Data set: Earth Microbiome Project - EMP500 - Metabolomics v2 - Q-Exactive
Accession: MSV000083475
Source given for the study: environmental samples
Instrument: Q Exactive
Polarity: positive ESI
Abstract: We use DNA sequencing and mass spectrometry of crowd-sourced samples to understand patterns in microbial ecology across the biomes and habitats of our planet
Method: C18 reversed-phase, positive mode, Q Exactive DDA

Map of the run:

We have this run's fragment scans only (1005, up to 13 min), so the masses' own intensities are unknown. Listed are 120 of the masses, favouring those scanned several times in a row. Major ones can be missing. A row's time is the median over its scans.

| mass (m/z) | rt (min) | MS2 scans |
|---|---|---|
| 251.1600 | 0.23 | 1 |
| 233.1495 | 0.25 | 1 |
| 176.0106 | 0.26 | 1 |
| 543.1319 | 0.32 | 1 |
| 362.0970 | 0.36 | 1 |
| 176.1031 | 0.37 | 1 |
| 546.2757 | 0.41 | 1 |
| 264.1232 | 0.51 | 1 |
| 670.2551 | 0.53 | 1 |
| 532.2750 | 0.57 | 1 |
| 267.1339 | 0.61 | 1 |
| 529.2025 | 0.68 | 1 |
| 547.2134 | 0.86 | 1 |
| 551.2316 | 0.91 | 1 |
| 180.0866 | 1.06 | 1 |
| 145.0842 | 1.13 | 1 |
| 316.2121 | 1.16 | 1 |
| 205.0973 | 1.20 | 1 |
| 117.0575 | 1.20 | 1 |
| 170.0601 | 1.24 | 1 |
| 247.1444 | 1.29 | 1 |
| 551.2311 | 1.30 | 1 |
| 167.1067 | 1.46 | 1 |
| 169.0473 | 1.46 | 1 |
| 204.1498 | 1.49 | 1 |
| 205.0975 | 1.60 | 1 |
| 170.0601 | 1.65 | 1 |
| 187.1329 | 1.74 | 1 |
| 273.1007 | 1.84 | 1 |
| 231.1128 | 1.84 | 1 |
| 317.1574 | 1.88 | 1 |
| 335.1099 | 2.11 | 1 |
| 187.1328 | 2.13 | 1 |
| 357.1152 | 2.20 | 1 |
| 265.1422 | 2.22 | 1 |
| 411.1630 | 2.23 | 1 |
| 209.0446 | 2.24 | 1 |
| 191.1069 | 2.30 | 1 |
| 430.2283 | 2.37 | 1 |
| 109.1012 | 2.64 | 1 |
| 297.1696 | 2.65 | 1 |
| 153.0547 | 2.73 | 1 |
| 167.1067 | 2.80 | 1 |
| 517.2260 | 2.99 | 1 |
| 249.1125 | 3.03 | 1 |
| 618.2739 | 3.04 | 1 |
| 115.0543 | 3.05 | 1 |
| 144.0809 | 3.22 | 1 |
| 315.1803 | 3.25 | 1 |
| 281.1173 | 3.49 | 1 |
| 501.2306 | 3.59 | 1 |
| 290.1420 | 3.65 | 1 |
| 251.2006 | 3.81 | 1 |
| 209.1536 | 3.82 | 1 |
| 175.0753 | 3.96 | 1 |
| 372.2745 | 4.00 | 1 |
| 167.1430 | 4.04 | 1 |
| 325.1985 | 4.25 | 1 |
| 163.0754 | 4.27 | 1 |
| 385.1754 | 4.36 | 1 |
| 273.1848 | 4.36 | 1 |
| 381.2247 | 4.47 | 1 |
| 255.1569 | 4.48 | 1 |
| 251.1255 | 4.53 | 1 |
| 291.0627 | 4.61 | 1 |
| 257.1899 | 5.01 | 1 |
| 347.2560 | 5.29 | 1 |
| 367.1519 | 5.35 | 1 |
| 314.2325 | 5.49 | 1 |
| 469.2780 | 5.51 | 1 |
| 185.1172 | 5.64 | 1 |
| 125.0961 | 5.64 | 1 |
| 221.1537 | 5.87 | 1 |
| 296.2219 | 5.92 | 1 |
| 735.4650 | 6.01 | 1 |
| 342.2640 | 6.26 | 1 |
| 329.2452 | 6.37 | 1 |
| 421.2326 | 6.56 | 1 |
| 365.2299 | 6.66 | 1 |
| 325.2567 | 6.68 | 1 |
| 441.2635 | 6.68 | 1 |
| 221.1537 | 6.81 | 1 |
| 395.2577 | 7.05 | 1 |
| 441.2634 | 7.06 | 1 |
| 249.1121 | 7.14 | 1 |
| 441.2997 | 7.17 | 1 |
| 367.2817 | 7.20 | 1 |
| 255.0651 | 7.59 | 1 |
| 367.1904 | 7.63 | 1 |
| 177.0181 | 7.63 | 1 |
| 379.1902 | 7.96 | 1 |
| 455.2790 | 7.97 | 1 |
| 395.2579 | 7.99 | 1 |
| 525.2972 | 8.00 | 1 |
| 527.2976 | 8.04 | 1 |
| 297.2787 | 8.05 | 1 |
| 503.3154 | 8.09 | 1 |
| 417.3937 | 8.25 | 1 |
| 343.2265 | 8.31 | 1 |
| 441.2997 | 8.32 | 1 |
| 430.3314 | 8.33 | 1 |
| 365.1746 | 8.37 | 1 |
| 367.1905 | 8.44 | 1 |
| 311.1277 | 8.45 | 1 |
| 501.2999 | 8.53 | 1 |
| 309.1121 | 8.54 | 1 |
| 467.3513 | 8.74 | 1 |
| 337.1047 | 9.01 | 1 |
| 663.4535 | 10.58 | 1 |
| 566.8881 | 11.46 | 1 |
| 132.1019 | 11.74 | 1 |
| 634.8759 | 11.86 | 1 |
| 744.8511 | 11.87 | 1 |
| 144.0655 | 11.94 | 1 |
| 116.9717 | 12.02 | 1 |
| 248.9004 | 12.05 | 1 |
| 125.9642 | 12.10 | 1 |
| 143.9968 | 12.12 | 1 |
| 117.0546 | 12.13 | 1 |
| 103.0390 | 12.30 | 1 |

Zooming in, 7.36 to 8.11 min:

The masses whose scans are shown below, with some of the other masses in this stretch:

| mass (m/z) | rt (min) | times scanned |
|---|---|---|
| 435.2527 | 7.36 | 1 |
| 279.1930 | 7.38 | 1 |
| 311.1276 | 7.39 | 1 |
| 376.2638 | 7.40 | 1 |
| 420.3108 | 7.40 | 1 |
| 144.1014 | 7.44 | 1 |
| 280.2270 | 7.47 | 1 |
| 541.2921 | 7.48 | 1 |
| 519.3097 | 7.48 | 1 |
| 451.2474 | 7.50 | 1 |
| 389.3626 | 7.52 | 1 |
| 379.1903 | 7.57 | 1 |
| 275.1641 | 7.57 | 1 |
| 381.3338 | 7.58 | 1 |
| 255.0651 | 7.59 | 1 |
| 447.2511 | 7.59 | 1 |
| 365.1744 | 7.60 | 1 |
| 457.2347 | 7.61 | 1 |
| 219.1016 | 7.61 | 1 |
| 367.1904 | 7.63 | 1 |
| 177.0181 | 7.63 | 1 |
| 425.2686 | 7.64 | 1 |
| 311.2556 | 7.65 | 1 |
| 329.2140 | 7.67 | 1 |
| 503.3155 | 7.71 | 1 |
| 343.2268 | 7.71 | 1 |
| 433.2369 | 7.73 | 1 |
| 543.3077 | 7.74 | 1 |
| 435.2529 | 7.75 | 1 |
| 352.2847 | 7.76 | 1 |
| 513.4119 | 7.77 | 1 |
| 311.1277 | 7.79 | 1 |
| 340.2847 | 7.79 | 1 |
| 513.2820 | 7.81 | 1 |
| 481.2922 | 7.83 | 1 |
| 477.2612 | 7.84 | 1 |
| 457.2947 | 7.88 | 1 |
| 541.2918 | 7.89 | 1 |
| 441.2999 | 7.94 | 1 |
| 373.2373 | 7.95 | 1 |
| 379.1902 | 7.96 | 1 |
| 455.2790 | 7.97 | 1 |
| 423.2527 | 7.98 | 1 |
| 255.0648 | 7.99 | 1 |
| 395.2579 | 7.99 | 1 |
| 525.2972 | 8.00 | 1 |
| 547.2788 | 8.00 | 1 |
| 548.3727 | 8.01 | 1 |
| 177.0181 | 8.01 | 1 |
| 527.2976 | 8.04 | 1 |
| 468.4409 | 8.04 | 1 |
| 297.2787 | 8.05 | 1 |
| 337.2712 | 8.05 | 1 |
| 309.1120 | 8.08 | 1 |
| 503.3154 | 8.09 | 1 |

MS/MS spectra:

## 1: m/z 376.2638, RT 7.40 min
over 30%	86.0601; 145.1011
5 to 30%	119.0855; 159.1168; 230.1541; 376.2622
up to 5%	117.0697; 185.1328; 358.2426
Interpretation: Best ion formula, uncertain: C26H34NO+.

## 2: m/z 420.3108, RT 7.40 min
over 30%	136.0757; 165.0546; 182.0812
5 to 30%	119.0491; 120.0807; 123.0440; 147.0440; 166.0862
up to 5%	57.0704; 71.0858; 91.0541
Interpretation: [M+H]+, C25H41NO4, CCCCCCCCCCCCCCCC(=O)NC(Cc1ccc(O)cc1)C(=O)O, Tyr-C16:0 [level 2] Chain, branch and double-bond positions are not determined.

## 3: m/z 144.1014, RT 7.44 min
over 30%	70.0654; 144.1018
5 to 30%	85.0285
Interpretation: Fragments: 85.0285 C4H5O2+, 70.0654 C4H8N+. Ion formula C7H14NO2+; adduct and structure open.

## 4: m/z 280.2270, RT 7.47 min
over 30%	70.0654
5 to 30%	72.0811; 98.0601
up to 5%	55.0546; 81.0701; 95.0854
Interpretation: Ion formula C17H30NO2+; adduct and structure open.
Chance of each structure for C17H31NO3 [M+H-H2O]+:
- 1-dodecanoylpyrrolidine-2-carboxylic acid, CCCCCCCCCCCC(=O)N1CCCC1C(=O)O (26%)
- other (74%)

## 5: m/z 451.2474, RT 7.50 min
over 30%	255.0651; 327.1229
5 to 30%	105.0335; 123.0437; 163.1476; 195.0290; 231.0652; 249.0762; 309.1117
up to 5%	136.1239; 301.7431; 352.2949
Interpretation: Fragments: 327.1229 C19H19O5+, 309.1117 C19H17O4+, 255.0651 C15H11O4+, 195.0290 C9H7O5+. C28H35O5+; most likely C28H34O5 as [M+H]+. No structure assigned.

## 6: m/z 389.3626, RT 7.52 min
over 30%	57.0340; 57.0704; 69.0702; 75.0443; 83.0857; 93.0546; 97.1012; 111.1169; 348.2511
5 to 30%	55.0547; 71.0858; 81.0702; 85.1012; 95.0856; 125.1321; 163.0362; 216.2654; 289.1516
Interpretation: Peaks explained: 97.1012 C7H13+, 93.0546 C3H9O3+, 75.0443 C3H7O2+, 57.0340 C3H5O+. C23H49O4+; most likely C23H48O4 as [M+H]+. No structure assigned.
Chance of each structure for C23H48O4 [M+H]+:
- 1-O-(2R-hydroxy-eicosanyl)-glycerol, CCCCCCCCCCCCCCCCCCC(O)COCC(O)CO (18%)
- other (82%)

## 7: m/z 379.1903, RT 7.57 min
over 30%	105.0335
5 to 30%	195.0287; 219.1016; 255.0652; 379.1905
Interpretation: Best ion formula, uncertain: C24H27O4+.

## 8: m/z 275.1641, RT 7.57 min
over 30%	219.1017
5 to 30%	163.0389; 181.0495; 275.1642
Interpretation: Fragment formulas: 219.1017 C13H15O3+, 163.0389 C9H7O3+. Best ion formula, uncertain: C17H23O3+.

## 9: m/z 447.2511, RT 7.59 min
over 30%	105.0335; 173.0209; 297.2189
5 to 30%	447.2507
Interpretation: Ion formula C27H36NaO4+; adduct and structure open. This ion alone may not settle the call.

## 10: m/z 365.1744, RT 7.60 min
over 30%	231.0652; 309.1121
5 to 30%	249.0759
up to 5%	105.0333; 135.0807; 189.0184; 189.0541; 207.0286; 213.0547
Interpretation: C23H25O4+; most likely C23H24O4 as [M+H]+. No structure assigned. Likely class: Benzene and substituted derivatives.
Chance of each structure for C23H24O4 [M+H]+:
- CC(C)=CCc1c(O)c(C(=O)c2ccccc2)c(O)c2c1OC(C)(C)C=C2 (5%)
- CC(C)=CCc1c(O)c2c(c(C(=O)c3ccccc3)c1O)OC(C)(C)C=C2 (5%)
- other (90%)

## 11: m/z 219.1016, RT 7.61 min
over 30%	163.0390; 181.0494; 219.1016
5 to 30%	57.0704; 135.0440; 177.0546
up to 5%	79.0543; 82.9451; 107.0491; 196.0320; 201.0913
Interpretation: Mass differences fit C3H6 to 177.0546, C4H8 to 163.0390. Ion formula C13H15O3+; adduct and structure open.

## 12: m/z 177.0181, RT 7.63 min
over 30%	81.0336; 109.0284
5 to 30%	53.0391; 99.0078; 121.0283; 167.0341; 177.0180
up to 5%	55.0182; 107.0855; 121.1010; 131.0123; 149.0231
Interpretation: Ion formula C9H5O4+; adduct and structure open.

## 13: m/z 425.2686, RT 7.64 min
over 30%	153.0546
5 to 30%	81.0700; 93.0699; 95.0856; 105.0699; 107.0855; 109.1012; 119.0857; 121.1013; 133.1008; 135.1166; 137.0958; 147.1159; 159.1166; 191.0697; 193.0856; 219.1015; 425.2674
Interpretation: Ion formula C27H37O4+; adduct and structure open. Likely class: Prenol lipids.

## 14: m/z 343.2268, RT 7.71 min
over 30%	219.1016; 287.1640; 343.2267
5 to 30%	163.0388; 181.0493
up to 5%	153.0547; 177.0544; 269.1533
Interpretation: Ion formula C22H31O3+; adduct and structure open.

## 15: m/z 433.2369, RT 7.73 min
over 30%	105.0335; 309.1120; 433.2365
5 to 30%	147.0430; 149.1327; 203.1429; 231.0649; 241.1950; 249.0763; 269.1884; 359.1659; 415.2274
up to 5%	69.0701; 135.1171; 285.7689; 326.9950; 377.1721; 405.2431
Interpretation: Fragment formulas: 415.2274 C28H31O3+, 309.1120 C19H17O4+, 231.0649 C13H11O4+, 105.0335 C7H5O+. Ion formula C28H33O4+; adduct and structure open.

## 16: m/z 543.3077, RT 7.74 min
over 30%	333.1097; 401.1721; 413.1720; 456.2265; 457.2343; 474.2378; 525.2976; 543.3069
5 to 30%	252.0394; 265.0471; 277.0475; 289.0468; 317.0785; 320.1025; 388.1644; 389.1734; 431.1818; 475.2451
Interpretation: Mass differences fit H2O to 525.2976, C5H8 to 475.2451. Tentative formulas, best first: C28H48O8P+, score 0.75; C33H44NaO5+, score 0.16.

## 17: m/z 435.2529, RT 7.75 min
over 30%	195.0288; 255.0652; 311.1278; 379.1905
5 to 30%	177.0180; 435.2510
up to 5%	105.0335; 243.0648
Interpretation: Best ion formula, uncertain: C28H35O4+.

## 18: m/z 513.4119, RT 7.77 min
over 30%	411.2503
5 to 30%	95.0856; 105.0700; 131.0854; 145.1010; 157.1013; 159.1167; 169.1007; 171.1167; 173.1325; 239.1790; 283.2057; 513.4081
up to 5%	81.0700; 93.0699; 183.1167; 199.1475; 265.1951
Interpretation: Fragments with one fitting formula: 173.1325 C13H17+, 159.1167 C12H15+, 145.1010 C11H13+, 131.0854 C10H11+, 105.0700 C8H9+.

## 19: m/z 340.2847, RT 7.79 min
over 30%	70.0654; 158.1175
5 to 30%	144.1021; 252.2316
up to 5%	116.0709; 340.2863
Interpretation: C20H38NO3+; most likely C20H37NO3 as [M+H]+. No structure assigned. Likely class: Carboxylic acids and derivatives.

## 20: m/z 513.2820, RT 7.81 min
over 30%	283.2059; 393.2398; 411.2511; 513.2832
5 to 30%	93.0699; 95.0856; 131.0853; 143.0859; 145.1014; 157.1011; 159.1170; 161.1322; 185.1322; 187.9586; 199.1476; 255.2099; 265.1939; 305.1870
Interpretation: Peaks explained: 411.2511 C24H36NaO4+, 393.2398 C24H34NaO3+, 283.2059 C20H27O+, 199.1476 C15H19+, 159.1170 C12H15+, 95.0856 C7H11+. C28H42NaO7+; most likely C28H42O7 as [M+Na]+. No structure assigned.
Chance of each structure for C28H42O7 [M+Na]+:
- C=CC(=C)CCC1(C)C(C)CCC23C(OC(C)=O)OC(OC(C)=O)C2CC(OC(=O)C(C)C)CC13 (19%)
- other (81%)

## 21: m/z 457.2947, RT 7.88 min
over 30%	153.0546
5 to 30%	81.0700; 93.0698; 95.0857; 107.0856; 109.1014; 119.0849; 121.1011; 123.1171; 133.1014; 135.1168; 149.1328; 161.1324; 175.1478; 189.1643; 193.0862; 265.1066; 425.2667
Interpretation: Ion formula C28H41O5+; adduct and structure open.

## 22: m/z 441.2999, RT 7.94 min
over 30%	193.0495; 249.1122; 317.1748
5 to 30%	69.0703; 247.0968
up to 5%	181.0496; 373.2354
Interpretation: Fragments: 317.1748 C19H25O4+, 249.1122 C14H17O4+, 247.0968 C14H15O4+, 193.0495 C10H9O4+, 181.0496 C9H9O4+, 69.0703 C5H9+. Ion formula C28H41O4+; adduct and structure open.

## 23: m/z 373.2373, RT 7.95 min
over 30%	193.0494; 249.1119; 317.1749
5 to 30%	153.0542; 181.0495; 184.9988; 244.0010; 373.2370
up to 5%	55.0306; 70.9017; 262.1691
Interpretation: Ion formula C23H33O4+; adduct and structure open.

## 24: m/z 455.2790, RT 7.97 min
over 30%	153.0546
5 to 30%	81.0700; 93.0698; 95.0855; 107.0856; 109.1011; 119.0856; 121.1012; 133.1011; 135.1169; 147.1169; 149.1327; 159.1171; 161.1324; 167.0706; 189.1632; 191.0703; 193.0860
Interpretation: Assigned product ions: 193.0860 C11H13O3+, 153.0546 C8H9O3+, 121.1012 C9H13+, 107.0856 C8H11+, 95.0855 C7H11+, 93.0698 C7H9+. Ion formula C28H39O5+; adduct and structure open. Likely class: Prenol lipids.

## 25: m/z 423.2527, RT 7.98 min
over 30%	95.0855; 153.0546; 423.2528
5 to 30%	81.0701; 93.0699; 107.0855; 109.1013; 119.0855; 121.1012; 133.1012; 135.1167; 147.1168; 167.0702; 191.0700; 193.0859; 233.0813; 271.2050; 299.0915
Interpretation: Peaks explained: 153.0546 C8H9O3+, 107.0855 C8H11+, 95.0855 C7H11+. Best ion formula, uncertain: C27H35O4+.

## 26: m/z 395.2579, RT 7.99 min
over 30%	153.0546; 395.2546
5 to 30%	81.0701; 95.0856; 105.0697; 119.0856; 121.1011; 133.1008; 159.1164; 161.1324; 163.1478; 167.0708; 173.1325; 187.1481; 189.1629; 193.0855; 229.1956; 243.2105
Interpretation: Ion formula C26H35O3+; adduct and structure open.

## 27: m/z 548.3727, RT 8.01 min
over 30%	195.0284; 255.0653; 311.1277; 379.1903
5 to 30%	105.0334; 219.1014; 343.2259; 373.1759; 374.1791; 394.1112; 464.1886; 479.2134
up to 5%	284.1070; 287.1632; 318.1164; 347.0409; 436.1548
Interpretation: Tentative formulas, best first: C35H50NO4+, score 0.24.

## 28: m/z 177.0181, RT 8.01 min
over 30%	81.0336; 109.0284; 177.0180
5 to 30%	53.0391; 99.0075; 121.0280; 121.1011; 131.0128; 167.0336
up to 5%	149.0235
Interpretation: Ion formula C9H5O4+; adduct and structure open.

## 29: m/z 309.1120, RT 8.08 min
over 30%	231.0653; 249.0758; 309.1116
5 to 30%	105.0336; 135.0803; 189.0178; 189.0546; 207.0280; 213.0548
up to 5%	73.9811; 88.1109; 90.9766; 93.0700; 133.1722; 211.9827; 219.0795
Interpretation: C19H17O4+; most likely C19H16O4 as [M+H]+. No structure assigned.

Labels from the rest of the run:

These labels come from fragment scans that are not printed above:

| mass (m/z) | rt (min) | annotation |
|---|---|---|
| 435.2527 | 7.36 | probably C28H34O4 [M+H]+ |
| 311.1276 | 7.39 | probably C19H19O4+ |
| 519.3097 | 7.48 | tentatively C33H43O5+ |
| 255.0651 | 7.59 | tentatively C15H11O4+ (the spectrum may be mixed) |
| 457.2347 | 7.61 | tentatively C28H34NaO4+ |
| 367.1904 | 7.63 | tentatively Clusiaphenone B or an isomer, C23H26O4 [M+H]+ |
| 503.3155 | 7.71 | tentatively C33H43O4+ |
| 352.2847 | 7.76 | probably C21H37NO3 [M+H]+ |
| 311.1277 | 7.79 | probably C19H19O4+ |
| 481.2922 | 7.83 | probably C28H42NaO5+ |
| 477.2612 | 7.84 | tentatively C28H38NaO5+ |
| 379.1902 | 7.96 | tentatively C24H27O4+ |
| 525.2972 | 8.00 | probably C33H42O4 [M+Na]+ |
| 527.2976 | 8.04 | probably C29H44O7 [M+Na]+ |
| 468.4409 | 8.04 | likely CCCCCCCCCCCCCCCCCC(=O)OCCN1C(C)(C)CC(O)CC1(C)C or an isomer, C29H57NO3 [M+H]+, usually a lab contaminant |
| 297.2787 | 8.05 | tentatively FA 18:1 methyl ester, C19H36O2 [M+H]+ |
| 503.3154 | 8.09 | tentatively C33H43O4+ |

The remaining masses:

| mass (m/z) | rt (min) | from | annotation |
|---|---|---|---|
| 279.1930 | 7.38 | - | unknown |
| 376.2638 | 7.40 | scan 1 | tentatively C26H34NO+ |
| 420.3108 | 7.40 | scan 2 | putatively Tyr-C16:0 or an isomer, C25H41NO4 [M+H]+ |
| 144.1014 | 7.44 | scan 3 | C7H14NO2+ |
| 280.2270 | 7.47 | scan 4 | C17H30NO2+ |
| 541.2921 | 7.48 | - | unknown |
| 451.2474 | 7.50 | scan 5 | probably C28H34O5 [M+H]+ |
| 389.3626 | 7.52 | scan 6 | probably C23H48O4 [M+H]+ |
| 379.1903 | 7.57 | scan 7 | tentatively C24H27O4+ |
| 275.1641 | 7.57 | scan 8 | tentatively C17H23O3+ |
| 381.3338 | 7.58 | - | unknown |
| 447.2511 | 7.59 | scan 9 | probably C27H36NaO4+ |
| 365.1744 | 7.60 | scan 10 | probably C23H24O4 [M+H]+ |
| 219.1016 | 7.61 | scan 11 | C13H15O3+ |
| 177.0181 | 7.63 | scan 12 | C9H5O4+ |
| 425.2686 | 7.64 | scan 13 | C27H37O4+ |
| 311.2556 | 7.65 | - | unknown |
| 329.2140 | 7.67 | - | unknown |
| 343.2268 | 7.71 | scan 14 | C22H31O3+ |
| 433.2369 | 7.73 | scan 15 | C28H33O4+ |
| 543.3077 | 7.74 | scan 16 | unknown |
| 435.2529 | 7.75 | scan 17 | tentatively C28H35O4+ |
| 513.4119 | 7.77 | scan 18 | unknown |
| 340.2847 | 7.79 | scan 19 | probably C20H37NO3 [M+H]+ |
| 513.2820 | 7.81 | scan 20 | probably C28H42O7 [M+Na]+ |
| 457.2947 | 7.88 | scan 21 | C28H41O5+ |
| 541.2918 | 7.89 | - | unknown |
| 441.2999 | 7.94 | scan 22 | C28H41O4+ |
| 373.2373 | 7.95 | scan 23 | C23H33O4+ |
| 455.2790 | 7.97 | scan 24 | C28H39O5+ |
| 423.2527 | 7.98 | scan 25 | tentatively C27H35O4+ |
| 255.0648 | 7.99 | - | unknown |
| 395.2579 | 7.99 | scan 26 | C26H35O3+ |
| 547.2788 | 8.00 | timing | probably [M+2Na-H]+ of the molecule that gives 525.2972 (C33H42O4) |
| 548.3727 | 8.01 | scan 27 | unknown |
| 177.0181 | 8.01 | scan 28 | C9H5O4+ |
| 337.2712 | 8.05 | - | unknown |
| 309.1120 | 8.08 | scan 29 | probably C19H16O4 [M+H]+ |

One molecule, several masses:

- At 8.00 min, 2 masses probably come from one molecule, C33H42O4: 525.2972 [M+Na]+ and 547.2788 [M+2Na-H]+.